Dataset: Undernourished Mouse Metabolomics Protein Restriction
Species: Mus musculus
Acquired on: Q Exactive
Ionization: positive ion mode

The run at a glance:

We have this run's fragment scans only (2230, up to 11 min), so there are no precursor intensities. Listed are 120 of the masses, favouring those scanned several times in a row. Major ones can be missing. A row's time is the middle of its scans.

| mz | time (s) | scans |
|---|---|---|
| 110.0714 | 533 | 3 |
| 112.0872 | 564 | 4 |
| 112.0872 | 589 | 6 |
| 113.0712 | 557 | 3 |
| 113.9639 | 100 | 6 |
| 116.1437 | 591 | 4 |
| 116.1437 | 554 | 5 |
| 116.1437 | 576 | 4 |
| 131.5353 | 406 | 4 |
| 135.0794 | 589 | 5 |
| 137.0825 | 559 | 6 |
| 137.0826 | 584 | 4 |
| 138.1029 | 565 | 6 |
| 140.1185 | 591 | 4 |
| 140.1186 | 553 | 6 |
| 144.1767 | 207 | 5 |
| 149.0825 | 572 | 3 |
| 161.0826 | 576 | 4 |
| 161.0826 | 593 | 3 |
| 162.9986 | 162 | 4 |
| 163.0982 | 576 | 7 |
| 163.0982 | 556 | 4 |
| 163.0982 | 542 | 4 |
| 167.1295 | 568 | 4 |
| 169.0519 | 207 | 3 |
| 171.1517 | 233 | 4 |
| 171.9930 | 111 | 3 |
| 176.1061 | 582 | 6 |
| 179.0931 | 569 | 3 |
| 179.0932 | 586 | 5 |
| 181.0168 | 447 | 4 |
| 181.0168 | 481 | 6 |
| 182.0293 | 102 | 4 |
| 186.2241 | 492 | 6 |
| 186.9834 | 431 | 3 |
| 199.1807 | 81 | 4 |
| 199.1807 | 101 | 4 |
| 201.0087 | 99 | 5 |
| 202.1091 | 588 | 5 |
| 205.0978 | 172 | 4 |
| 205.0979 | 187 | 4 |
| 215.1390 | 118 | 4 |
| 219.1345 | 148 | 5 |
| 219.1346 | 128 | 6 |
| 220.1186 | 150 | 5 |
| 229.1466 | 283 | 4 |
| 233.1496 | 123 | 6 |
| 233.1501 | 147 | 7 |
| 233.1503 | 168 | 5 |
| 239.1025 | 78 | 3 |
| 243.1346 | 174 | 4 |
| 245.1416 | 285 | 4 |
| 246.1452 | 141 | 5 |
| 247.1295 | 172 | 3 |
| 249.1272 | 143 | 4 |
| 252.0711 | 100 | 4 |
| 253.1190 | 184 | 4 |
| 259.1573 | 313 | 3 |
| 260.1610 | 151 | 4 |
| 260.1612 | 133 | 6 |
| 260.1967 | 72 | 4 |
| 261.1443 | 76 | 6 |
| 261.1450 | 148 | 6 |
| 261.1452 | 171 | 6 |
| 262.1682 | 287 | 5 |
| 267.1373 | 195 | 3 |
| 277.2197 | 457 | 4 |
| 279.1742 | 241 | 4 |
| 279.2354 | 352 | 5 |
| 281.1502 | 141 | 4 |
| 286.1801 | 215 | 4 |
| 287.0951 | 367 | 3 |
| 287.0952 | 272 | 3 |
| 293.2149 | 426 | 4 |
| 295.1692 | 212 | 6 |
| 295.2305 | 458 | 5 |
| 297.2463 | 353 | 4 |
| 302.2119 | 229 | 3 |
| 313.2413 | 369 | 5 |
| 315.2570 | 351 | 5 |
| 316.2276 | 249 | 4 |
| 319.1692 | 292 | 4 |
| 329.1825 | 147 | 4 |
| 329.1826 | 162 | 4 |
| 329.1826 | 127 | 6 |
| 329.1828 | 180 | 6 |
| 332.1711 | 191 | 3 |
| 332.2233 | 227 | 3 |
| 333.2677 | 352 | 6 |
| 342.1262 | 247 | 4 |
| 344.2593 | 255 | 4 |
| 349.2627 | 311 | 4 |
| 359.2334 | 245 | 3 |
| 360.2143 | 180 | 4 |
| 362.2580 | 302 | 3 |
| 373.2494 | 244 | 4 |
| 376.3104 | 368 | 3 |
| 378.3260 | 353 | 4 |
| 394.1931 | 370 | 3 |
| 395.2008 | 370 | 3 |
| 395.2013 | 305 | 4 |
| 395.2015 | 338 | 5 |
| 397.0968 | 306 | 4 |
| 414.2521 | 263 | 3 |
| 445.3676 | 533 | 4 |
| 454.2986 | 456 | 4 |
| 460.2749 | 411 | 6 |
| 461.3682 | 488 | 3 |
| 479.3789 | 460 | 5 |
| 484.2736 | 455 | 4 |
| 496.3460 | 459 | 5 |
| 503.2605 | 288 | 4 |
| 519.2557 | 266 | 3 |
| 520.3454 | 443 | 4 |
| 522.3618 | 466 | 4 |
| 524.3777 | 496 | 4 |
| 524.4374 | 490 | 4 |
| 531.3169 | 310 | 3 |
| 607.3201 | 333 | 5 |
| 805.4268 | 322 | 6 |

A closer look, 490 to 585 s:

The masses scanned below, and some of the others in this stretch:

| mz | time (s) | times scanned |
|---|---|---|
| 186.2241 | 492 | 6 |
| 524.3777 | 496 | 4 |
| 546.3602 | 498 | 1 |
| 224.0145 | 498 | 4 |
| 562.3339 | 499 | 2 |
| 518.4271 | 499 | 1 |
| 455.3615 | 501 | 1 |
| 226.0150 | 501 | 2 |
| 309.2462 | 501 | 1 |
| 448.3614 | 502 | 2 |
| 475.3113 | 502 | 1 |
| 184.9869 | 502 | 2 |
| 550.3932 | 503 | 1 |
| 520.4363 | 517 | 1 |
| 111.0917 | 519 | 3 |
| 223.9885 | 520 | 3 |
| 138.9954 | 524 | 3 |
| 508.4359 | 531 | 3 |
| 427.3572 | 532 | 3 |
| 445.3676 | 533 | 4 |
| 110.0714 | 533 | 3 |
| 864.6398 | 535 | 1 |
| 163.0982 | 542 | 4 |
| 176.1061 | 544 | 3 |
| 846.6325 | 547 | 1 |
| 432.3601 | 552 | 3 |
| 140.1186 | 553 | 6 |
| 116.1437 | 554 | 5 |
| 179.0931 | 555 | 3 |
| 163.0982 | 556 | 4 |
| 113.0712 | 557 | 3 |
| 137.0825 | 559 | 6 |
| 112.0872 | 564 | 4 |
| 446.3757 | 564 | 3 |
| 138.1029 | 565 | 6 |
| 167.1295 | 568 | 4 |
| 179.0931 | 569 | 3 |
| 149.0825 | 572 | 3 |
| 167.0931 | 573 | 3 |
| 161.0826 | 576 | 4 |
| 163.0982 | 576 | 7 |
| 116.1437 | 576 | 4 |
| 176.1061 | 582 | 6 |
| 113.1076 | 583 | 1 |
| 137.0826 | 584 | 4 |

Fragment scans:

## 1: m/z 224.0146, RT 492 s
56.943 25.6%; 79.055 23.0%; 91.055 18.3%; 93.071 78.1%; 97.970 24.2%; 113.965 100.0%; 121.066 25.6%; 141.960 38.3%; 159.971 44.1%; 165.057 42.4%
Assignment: Likely inorganic or metal-containing ion. This scan alone may not settle the call. Confidence 0.69.

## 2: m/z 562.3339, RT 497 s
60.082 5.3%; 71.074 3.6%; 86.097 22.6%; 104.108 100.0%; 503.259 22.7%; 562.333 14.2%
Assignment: Tentatively the lipid LPC 18:0 (C26H54NO7P, [M+K]+). This scan alone may not settle the call. Confidence 0.51.
Peak assignments:
  60.082: C3H10N+
  86.097: C5H12N+
  104.108: C5H14NO+
  562.333: C26H54KNO7P+ (precursor)

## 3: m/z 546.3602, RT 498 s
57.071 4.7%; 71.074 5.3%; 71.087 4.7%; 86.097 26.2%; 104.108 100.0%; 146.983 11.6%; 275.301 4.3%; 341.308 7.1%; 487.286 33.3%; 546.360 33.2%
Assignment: Elutes with scan 2, and the two masses fit one molecule, C26H54NO7P, as [M+K]+ there and [M+Na]+ here. Without that clue: Losses from the precursor: C3H9N to 487.286. By mass alone: 104.108 C5H14NO+, 86.097 C5H12N+. Commonly read as 104.108 (choline), 86.097 (leucine or isoleucine immonium), though other structures fit. Ranked ion formulas (unconfirmed): C35H48NO4+, score 0.23. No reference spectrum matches.

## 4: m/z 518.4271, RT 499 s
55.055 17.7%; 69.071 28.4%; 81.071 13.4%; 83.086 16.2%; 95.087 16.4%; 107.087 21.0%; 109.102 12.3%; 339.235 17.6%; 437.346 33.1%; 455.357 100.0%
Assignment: By mass alone: 109.102 C8H13+, 107.087 C8H11+, 95.087 C7H11+, 83.086 C6H11+, 81.071 C6H9+, 69.071 C5H9+, 55.055 C4H7+. No confident formula. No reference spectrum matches.

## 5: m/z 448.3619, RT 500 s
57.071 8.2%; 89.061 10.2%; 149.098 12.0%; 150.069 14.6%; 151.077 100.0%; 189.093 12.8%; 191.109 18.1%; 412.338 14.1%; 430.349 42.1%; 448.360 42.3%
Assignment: Losses from the precursor: H2O to 430.349, 2 H2O to 412.338. By mass alone: 89.061 C4H9O2+, 57.071 C4H9+. No confident formula. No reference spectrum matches.

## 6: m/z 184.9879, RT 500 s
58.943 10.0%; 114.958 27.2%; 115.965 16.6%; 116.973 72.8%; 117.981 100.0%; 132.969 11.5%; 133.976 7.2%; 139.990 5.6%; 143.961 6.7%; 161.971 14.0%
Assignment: Likely inorganic or metal-containing ion. Confidence 0.80.

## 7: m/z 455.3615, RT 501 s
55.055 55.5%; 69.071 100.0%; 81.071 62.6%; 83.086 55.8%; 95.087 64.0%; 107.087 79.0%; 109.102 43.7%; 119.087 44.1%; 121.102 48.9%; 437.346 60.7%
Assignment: By mass alone: 121.102 C9H13+, 109.102 C8H13+, 107.087 C8H11+, 95.087 C7H11+, 83.086 C6H11+, 81.071 C6H9+, 69.071 C5H9+, 55.055 C4H7+. No confident formula. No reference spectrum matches.

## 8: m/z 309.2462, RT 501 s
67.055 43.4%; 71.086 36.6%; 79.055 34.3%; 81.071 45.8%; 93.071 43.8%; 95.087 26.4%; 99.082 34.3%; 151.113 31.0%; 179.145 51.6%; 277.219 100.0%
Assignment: Ion formula C19H33O3+; adduct and structure open. Confidence 1.00. Class: Fatty Acyls.
Peak assignments:
  67.055: C5H7+
  71.086: C5H11+
  79.055: C6H7+
  81.071: C6H9+
  93.071: C7H9+
  95.087: C7H11+
  99.082: C6H11O+

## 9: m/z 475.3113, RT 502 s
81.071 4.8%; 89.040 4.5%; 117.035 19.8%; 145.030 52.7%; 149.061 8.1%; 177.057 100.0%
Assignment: Ion formula probably C28H43O6+. Much of the strong signal is not assigned to this ion.

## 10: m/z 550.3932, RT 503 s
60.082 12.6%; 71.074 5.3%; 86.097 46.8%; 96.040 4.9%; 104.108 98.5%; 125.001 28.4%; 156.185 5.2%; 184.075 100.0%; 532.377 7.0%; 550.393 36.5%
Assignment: Ion formula C28H57NO7P+; adduct and structure open. Confidence 1.00.
Peak assignments:
  60.082: C3H10N+
  86.097: C5H12N+
  104.108: C5H14NO+
  125.001: C2H6O4P+
  184.075: C12H10NO+
  532.377: C28H55NO6P+ (H2O lost)
  550.393: C28H57NO7P+ (precursor)

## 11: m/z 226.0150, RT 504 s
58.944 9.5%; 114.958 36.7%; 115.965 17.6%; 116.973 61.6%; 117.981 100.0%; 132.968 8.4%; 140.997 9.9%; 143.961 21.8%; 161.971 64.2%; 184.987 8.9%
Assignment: Likely inorganic or metal-containing ion. Confidence 0.80.

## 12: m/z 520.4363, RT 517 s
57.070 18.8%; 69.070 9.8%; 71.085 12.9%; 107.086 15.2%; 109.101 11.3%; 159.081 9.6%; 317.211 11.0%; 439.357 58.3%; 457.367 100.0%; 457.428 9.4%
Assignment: Likely formula C32H54O4 ([M+NH4]+, ion C32H58NO4+). Confidence 0.93.
Peak assignments:
  57.070: C4H9+
  69.070: C5H9+
  71.085: C5H11+
  107.086: C8H11+
  109.101: C8H13+
  159.081: C11H11O+
  439.357: C30H47O2+
  457.367: C30H49O3+
Chance of each structure for C32H54O4 [M+NH4]+:
  diethyl 3,5-didecylbenzene-1,2-dicarboxylate, CCCCCCCCCCc1cc(CCCCCCCCCC)c(C(=O)OCC)c(C(=O)OCC)c1, p=14%
  something else, p=86%

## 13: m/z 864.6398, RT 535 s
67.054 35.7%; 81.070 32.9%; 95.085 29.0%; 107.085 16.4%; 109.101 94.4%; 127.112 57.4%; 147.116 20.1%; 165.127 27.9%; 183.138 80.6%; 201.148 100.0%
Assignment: Likely formula C46H86O13 ([M+NH4]+, ion C46H90NO13+). Confidence 0.91.
Peak assignments:
  67.054: C5H7+
  81.070: C6H9+
  95.085: C7H11+
  107.085: C8H11+
  109.101: C8H13+
  127.112: C8H15O+
  147.116: C11H15+
  165.127: C11H17O+
  183.138: C11H19O2+
  201.148: C11H21O3+

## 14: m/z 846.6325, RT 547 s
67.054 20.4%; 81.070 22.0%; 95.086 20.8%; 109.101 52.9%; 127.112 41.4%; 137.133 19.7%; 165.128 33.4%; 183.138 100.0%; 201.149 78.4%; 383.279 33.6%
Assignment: By mass alone: 137.133 C10H17+, 109.101 C8H13+, 95.086 C7H11+, 81.070 C6H9+. No confident formula. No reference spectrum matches.

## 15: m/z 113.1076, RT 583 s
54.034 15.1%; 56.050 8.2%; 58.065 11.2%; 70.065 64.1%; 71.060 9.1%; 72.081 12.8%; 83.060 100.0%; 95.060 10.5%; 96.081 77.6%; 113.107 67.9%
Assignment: Likely formula C6H12N2 ([M+H]+, ion C6H13N2+). Confidence 0.89.
Peak assignments:
  54.034: C3H4N+ (C3H9N lost)
  56.050: C3H6N+ (C3H7N lost)
  58.065: C3H8N+ (C3H5N lost)
  70.065: C4H8N+ (C2H5N lost)
  71.060: C3H7N2+ (C3H6 lost)
  72.081: C4H10N+ (C2H3N lost)
  83.060: C4H7N2+ (C2H6 lost)
  96.081: C6H10N+ (NH3 lost)
  113.107: C6H13N2+ (precursor)

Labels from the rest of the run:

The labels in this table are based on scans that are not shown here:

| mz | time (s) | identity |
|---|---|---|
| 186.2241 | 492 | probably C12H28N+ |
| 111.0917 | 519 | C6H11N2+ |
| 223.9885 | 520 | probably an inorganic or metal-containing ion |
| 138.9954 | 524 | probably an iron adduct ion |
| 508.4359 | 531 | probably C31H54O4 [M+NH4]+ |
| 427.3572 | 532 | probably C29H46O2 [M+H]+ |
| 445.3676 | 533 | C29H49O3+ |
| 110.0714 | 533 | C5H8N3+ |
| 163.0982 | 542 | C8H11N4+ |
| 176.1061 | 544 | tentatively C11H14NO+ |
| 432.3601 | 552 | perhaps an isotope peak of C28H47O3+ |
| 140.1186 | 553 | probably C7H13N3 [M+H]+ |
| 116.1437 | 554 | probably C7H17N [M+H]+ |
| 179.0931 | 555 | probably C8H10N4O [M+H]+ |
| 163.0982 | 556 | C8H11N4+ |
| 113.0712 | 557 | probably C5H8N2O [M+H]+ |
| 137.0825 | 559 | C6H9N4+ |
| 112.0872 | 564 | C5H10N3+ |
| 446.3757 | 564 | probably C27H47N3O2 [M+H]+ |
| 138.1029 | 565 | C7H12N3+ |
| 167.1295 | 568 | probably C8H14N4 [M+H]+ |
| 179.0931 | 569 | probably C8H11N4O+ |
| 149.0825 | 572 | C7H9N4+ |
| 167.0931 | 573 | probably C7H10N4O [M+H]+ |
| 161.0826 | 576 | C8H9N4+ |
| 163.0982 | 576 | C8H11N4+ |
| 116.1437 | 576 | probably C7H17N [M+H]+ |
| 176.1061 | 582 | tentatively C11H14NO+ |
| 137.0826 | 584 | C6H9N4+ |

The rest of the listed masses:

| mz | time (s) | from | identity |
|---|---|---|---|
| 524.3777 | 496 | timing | probably [M+H]+ of the molecule that gives 562.3339 (tentatively LPC 18:0) |
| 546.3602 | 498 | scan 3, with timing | probably [M+Na]+ of the molecule that gives 562.3339 (tentatively LPC 18:0) |
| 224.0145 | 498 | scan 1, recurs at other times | probably an inorganic or metal-containing ion (perhaps background, or a peak's tail) |
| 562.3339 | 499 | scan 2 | tentatively LPC 18:0, C26H54NO7P [M+K]+ |
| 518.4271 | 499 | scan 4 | unknown |
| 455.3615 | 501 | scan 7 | unknown |
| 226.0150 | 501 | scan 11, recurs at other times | probably an inorganic or metal-containing ion (perhaps background, or a peak's tail) |
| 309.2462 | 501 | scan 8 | C19H33O3+ |
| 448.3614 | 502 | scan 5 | unknown |
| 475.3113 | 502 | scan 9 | tentatively C28H43O6+ (the spectrum may be mixed) |
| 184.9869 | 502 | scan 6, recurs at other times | probably an inorganic or metal-containing ion (perhaps background, or a peak's tail) |
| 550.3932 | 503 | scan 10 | C28H57NO7P+ |
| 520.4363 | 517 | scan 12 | probably C32H54O4 [M+NH4]+ |
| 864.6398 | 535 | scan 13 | probably C46H86O13 [M+NH4]+ |
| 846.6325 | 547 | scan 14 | unknown |
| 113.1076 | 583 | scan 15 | probably C6H12N2 [M+H]+ |

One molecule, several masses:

- At 499 s, 3 masses probably come from one molecule, tentatively LPC 18:0 (C26H54NO7P): 562.3339 [M+K]+, 524.3777 [M+H]+ and 546.3602 [M+Na]+.